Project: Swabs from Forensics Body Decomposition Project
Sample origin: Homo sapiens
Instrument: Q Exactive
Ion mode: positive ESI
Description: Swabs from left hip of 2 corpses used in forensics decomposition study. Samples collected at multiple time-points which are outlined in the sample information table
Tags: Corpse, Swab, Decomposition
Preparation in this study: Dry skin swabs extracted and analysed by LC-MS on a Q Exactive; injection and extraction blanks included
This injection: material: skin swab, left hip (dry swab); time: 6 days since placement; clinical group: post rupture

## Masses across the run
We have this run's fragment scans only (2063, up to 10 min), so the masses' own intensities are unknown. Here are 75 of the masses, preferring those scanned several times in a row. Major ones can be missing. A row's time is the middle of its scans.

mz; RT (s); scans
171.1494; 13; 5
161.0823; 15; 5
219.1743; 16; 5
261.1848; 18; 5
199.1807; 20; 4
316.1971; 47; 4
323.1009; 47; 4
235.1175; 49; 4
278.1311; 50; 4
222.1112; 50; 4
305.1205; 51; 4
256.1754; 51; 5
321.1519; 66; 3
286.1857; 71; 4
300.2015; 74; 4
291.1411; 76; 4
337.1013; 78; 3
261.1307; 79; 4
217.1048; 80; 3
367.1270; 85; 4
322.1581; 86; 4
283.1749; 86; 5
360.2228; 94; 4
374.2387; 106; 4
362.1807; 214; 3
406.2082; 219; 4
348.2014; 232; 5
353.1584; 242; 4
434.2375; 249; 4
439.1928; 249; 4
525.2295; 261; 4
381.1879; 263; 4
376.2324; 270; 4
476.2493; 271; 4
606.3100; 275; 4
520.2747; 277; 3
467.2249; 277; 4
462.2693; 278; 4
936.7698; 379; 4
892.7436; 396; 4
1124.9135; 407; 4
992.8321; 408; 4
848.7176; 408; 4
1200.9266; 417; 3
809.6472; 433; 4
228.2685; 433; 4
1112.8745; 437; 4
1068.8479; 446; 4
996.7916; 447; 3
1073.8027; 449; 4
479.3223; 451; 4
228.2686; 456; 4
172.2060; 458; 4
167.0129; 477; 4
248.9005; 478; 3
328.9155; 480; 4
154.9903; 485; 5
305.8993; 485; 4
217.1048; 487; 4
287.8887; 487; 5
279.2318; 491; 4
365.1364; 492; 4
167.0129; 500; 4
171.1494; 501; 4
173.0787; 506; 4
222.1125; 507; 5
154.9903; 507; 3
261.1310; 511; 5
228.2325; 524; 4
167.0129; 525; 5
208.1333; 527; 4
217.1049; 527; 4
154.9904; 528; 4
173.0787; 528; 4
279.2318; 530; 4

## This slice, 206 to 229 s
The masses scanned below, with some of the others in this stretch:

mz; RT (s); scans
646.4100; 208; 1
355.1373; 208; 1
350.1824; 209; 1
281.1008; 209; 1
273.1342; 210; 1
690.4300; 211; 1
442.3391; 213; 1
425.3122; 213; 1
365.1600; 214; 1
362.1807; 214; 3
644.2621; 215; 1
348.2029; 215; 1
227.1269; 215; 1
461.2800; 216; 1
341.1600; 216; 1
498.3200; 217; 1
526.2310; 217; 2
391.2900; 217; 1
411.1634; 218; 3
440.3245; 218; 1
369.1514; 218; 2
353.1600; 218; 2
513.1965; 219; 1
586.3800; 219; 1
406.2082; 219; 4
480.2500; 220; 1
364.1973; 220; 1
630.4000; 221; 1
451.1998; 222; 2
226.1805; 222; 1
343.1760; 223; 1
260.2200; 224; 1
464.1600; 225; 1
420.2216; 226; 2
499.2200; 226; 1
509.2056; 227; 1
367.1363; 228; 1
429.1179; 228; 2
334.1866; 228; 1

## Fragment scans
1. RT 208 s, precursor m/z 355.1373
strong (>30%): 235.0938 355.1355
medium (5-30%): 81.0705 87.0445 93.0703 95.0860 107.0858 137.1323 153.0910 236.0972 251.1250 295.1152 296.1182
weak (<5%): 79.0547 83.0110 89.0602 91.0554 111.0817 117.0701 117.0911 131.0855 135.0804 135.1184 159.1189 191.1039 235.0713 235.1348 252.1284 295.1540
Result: Likely formula C15H24O8 ([M+Na]+, ion C15H24NaO8+). Estimated probability 0.76.
Peak formulas, by exact mass:
79.0547 C6H7+
81.0705 C6H9+
83.0110 C2H4NaO2+
87.0445 C4H7O2+
89.0602 C4H9O2+
91.0554 C7H7+
93.0703 C7H9+
95.0860 C7H11+
107.0858 C8H11+
111.0817 C7H11O+
117.0701 C9H9+
117.0911 C6H13O2+
131.0855 C10H11+
135.0804 C9H11O+
135.1184 C10H15+
137.1323 C10H17+
153.0910 C9H13O2+
159.1189 C12H15+
191.1039 C10H16NaO2+
235.0938 C11H16NaO4+
235.1348 C14H19O3+
251.1250 C12H20NaO4+
295.1152 C13H20NaO6+ loss of C2H4O2
355.1355 C15H24NaO8+ (precursor)

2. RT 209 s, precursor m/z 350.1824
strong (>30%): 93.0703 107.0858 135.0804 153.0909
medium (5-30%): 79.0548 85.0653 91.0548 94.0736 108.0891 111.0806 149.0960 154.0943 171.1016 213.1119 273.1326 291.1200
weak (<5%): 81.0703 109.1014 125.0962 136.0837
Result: Appears at about the same time as scan 1, and together they fit one molecule, C15H24O8, as [M+Na]+ there and [M+NH4]+ here. The ion is then C15H28NO8+.
Peak formulas, by exact mass:
79.0548 C6H7+
81.0703 C6H9+
85.0653 C5H9O+
91.0548 C7H7+
93.0703 C7H9+
107.0858 C8H11+
109.1014 C8H13+
111.0806 C7H11O+
125.0962 C8H13O+
135.0804 C9H11O+
149.0960 C10H13O+
153.0909 C9H13O2+
171.1016 C9H15O3+
213.1119 C11H17O4+
273.1326 C13H21O6+ loss of C2H7NO2

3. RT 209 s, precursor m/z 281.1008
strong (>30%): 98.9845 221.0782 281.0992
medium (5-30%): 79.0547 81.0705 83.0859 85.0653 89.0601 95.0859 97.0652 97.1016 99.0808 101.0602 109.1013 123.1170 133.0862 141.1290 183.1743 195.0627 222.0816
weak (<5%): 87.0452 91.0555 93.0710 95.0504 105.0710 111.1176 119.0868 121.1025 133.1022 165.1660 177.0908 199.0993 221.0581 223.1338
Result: Ion formula probably C12H18NaO6+. Estimated probability 0.72.
Peak formulas, by exact mass:
79.0547 C6H7+
81.0705 C6H9+
83.0859 C6H11+
85.0653 C5H9O+
87.0452 C4H7O2+
89.0601 C4H9O2+
91.0555 C7H7+
93.0710 C7H9+
95.0504 C6H7O+
95.0859 C7H11+
97.0652 C6H9O+
97.1016 C7H13+
99.0808 C6H11O+
101.0602 C5H9O2+
105.0710 C8H9+
109.1013 C8H13+
111.1176 C8H15+
119.0868 C9H11+
121.1025 C9H13+
123.1170 C9H15+
141.1290 C9H17O+
195.0627 C8H12NaO4+ loss of C4H6O2
221.0782 C10H14NaO4+ loss of C2H4O2
281.0992 C12H18NaO6+ (precursor)

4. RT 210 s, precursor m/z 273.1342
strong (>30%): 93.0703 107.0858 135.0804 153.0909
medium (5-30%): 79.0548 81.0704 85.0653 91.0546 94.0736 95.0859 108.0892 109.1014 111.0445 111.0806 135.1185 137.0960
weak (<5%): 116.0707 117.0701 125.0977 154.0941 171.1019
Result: Likely formula C13H20O6 ([M+H]+, ion C13H21O6+). Estimated probability 0.97.
Peak formulas, by exact mass:
79.0548 C6H7+
81.0704 C6H9+
85.0653 C5H9O+
91.0546 C7H7+
93.0703 C7H9+
95.0859 C7H11+
107.0858 C8H11+
109.1014 C8H13+
111.0445 C6H7O2+
111.0806 C7H11O+
117.0701 C9H9+
125.0977 C8H13O+
135.0804 C9H11O+
135.1185 C10H15+
137.0960 C9H13O+
153.0909 C9H13O2+
171.1019 C9H15O3+

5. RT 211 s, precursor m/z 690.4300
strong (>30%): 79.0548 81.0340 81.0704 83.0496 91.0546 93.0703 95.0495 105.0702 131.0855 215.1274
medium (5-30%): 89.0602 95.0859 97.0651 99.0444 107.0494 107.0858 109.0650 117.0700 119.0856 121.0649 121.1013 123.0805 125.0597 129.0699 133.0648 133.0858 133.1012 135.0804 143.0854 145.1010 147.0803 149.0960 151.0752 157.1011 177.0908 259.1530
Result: Low-mass fragments fit 89.0602 C4H9O2+, 81.0704 C6H9+, 79.0548 C6H7+. Possible markers: 89.0602 (polyethylene glycol unit). Ranked ion formulas (unconfirmed): C35H65NO10P+, score 0.08.

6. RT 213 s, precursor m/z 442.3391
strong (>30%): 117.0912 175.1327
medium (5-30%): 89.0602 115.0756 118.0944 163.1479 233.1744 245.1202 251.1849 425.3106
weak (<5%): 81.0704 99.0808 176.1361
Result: [M+NH4]+ of C21H44O8, probably PPG (7), CC(O)COC(C)COC(C)COC(C)COC(C)COC(C)COC(C)CO. Estimated probability 0.73. Likely class: Organooxygen compounds.
Chance of each structure for C21H44O8 [M+NH4]+:
PPG (7), CC(O)COC(C)COC(C)COC(C)COC(C)COC(C)COC(C)CO, p=0.73
CC(O)COCC(C)OCC(C)OCC(C)OCC(C)OCC(C)OCC(C)O, p=0.04
other, p=0.23
Peak formulas, by exact mass:
81.0704 C6H9+
89.0602 C4H9O2+ (*COC(C)CO)
99.0808 C6H11O+
115.0756 C6H11O2+
117.0912 C6H13O2+
163.1479 C12H19+
175.1327 C9H19O3+
233.1744 C12H25O4+
251.1849 C12H27O5+
425.3106 C21H45O8+ loss of NH3

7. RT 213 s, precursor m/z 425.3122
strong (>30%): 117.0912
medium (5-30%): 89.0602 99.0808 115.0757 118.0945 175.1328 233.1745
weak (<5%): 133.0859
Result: Appears at about the same time as scan 6, and the two masses fit one molecule, C21H44O8, as [M+NH4]+ there and [M+H]+ here. Tentatively PPG (7), CC(O)COC(C)COC(C)COC(C)COC(C)COC(C)COC(C)CO (C21H44O8, [M+H]+). Estimated probability 0.67. Likely class: Organooxygen compounds.
Chance of each structure for C21H44O8 [M+H]+:
PPG (7), CC(O)COC(C)COC(C)COC(C)COC(C)COC(C)COC(C)CO, p=0.67
CC(O)COCC(C)OCC(C)OCC(C)OCC(C)OCC(C)OCC(C)O, p=0.07
OCCCOCCCOCCCOCCCOCCCOCCCOCCCO, p=0.06
other, p=0.20
Peak formulas, by exact mass:
89.0602 C4H9O2+
99.0808 C6H11O+
115.0757 C6H11O2+
117.0912 C6H13O2+
175.1328 C9H19O3+
233.1745 C12H25O4+

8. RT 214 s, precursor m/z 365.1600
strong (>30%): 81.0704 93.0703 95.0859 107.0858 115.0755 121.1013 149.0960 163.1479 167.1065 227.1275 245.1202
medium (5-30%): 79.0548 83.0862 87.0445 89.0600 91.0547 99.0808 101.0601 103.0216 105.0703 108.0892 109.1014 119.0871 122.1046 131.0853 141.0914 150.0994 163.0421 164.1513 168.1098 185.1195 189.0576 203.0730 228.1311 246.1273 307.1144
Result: Ion formula probably C19H25O7+. Estimated probability 0.57.
Peak formulas, by exact mass:
79.0548 C6H7+
81.0704 C6H9+
83.0862 C6H11+
87.0445 C4H7O2+
89.0600 C4H9O2+
91.0547 C7H7+
93.0703 C7H9+
95.0859 C7H11+
99.0808 C6H11O+
101.0601 C5H9O2+
105.0703 C8H9+
107.0858 C8H11+
109.1014 C8H13+
115.0755 C6H11O2+
119.0871 C9H11+
121.1013 C9H13+
131.0853 C10H11+
141.0914 C8H13O2+
149.0960 C10H13O+
163.1479 C12H19+
167.1065 C10H15O2+
185.1195 C10H17O3+
203.0730 C12H11O3+
227.1275 C12H19O4+
245.1202 C15H17O3+

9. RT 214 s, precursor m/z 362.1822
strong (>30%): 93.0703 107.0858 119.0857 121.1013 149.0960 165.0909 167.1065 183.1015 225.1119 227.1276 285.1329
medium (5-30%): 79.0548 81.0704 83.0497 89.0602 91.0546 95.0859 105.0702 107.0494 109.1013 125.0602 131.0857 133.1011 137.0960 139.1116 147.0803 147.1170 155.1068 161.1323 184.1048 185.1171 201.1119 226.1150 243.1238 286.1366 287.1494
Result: Likely formula C16H24O8 ([M+NH4]+, ion C16H28NO8+). Estimated probability 0.90.
Peak formulas, by exact mass:
79.0548 C6H7+
81.0704 C6H9+
83.0497 C5H7O+
89.0602 C4H9O2+
91.0546 C7H7+
93.0703 C7H9+
95.0859 C7H11+
105.0702 C8H9+
107.0494 C7H7O+
107.0858 C8H11+
109.1013 C8H13+
119.0857 C9H11+
121.1013 C9H13+
125.0602 C7H9O2+
131.0857 C10H11+
137.0960 C9H13O+
139.1116 C9H15O+
147.0803 C10H11O+
147.1170 C11H15+
149.0960 C10H13O+
155.1068 C9H15O2+
161.1323 C12H17+
165.0909 C10H13O2+
167.1065 C10H15O2+
183.1015 C10H15O3+
185.1171 C10H17O3+
201.1119 C10H17O4+
225.1119 C12H17O4+
227.1276 C12H19O4+
243.1238 C12H19O5+
285.1329 C14H21O6+ loss of C2H7NO2
287.1494 C14H23O6+ loss of C2H5NO2

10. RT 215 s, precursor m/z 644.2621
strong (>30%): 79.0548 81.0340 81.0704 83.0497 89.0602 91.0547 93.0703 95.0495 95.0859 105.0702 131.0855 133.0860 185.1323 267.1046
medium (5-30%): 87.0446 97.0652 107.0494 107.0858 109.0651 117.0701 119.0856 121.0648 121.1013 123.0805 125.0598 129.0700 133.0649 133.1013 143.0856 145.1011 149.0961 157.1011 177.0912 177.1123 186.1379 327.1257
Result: Low-mass fragments fit 89.0602 C4H9O2+, 87.0446 C4H7O2+, 81.0704 C6H9+, 79.0548 C6H7+. Possible markers: 89.0602 (polyethylene glycol unit).

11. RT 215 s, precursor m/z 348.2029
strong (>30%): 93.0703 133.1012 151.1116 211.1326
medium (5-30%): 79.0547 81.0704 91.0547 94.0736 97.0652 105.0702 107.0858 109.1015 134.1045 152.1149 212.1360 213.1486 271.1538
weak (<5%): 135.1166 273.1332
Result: Likely formula C16H26O7 ([M+NH4]+, ion C16H30NO7+). Estimated probability 0.99.
Peak formulas, by exact mass:
79.0547 C6H7+
81.0704 C6H9+
91.0547 C7H7+
93.0703 C7H9+
97.0652 C6H9O+
105.0702 C8H9+
107.0858 C8H11+
109.1015 C8H13+
135.1166 C10H15+
151.1116 C10H15O+
211.1326 C12H19O3+
213.1486 C12H21O3+
271.1538 C14H23O5+ loss of C2H7NO2
273.1332 C13H21O6+ loss of C3H9NO

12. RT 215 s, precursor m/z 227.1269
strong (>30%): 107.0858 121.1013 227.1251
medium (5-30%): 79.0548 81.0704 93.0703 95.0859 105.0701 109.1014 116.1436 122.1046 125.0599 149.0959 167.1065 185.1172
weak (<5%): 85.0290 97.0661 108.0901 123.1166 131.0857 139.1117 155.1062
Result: Level 3: related to the [M+H-H2O]+ ion of 10-Methoxy-10-oxodecanoic acid, COC(=O)CCCCCCCCC(=O)O, with +CO (+27.9949 Da). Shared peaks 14, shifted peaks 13. Ion formula C12H19O4+. The formula is firmer than the structure.
Peak formulas, by exact mass:
79.0548 C6H7+
81.0704 C6H9+
85.0290 C4H5O2+
93.0703 C7H9+
95.0859 C7H11+
97.0661 C6H9O+
105.0701 C8H9+
107.0858 C8H11+
121.1013 C9H13+
125.0599 C7H9O2+
131.0857 C10H11+
139.1117 C9H15O+ loss of C3H4O3
149.0959 C10H13O+ loss of C2H6O3
167.1065 C10H15O2+ loss of C2H4O2

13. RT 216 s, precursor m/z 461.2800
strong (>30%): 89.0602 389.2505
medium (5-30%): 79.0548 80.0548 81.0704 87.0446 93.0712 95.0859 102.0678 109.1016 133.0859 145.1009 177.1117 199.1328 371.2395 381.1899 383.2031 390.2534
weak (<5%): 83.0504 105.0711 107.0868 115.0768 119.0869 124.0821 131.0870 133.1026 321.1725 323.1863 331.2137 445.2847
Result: Low-mass fragments fit 93.0712 C7H9+, 89.0602 C4H9O2+, 87.0446 C4H7O2+, 81.0704 C6H9+, 79.0548 C6H7+. Possible markers: 89.0602 (polyethylene glycol unit).

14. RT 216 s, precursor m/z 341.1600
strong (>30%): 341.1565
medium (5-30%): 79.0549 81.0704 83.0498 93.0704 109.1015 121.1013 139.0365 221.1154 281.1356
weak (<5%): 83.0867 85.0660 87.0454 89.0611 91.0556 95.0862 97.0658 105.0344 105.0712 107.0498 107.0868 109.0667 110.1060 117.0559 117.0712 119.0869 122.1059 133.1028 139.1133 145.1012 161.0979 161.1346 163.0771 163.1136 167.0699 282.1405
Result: Ion formula probably C15H26NaO7+. This scan alone may not settle the call. Estimated probability 0.68.
Peak formulas, by exact mass:
79.0549 C6H7+
81.0704 C6H9+
83.0498 C5H7O+
83.0867 C6H11+
85.0660 C5H9O+
87.0454 C4H7O2+
89.0611 C4H9O2+
91.0556 C7H7+
93.0704 C7H9+
95.0862 C7H11+
97.0658 C6H9O+
105.0344 C7H5O+
105.0712 C8H9+
107.0498 C7H7O+
107.0868 C8H11+
109.0667 C7H9O+
109.1015 C8H13+
117.0559 C5H9O3+
117.0712 C9H9+
119.0869 C9H11+
121.1013 C9H13+
139.0365 C5H8NaO3+
139.1133 C9H15O+
145.1012 C11H13+
161.0979 C11H13O+
161.1346 C12H17+
163.0771 C10H11O2+
163.1136 C11H15O+
281.1356 C13H22NaO5+ loss of C2H4O2
341.1565 C15H26NaO7+ (precursor)

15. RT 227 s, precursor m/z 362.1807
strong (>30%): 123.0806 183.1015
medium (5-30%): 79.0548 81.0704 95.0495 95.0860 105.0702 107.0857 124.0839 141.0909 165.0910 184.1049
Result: Likely formula C16H24O8 ([M+NH4]+, ion C16H28NO8+). Estimated probability 0.98. Likely class: Carboxylic acids and derivatives.
Peak formulas, by exact mass:
79.0548 C6H7+
81.0704 C6H9+
95.0495 C6H7O+
95.0860 C7H11+
105.0702 C8H9+
107.0857 C8H11+
123.0806 C8H11O+
141.0909 C8H13O2+
165.0910 C10H13O2+
183.1015 C10H15O3+

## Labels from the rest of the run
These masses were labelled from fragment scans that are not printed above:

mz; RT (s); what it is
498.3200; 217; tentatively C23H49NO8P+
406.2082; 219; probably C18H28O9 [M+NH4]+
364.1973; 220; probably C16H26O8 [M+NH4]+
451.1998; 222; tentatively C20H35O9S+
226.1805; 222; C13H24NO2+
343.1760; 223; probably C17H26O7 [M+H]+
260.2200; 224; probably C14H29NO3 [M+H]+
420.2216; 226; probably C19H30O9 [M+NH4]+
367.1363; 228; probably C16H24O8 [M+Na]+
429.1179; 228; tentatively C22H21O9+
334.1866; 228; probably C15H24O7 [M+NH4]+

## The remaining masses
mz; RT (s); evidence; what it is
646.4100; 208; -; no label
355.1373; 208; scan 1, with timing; probably [M+Na]+ of the molecule that gives 350.1824 (C15H24O8)
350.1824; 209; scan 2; probably C15H24O8 [M+NH4]+
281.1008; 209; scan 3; tentatively C12H18NaO6+
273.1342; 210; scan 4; probably C13H20O6 [M+H]+
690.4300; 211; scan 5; no label
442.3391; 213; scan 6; likely PPG (7), C21H44O8 [M+NH4]+, usually a lab contaminant
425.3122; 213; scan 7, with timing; probably [M+H]+ of the molecule that gives 442.3391 (likely PPG (7)), usually a lab contaminant
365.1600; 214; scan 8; tentatively C19H25O7+
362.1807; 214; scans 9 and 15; probably C16H24O8 [M+NH4]+
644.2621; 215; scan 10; no label
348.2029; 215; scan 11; probably C16H26O7 [M+NH4]+
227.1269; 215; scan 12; C12H19O4+
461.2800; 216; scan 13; no label
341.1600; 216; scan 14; tentatively C15H26NaO7+
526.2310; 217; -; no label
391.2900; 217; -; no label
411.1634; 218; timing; probably [M+Na]+ of the molecule that gives 406.2082 (C18H28O9)
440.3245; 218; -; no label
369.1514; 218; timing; probably [M+Na]+ of the molecule that gives 364.1973 (C16H26O8)
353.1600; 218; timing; probably [M+Na]+ of the molecule that gives 348.2029 (C16H26O7)
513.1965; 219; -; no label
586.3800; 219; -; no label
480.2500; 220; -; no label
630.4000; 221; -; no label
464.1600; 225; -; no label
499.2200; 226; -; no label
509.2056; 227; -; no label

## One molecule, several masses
- At 209 s, 2 masses probably come from one molecule, C15H24O8: 350.1824 [M+NH4]+ and 355.1373 [M+Na]+.
- At 213 s, 2 masses probably come from one molecule, likely PPG (7) (C21H44O8), usually a lab contaminant: 442.3391 [M+NH4]+ and 425.3122 [M+H]+.
- At 215 s, 2 masses probably come from one molecule, C16H26O7: 348.2029 [M+NH4]+ and 353.1600 [M+Na]+.
- At 219 s, 2 masses probably come from one molecule, C18H28O9: 406.2082 [M+NH4]+ and 411.1634 [M+Na]+.
- At 220 s, 2 masses probably come from one molecule, C16H26O8: 364.1973 [M+NH4]+ and 369.1514 [M+Na]+.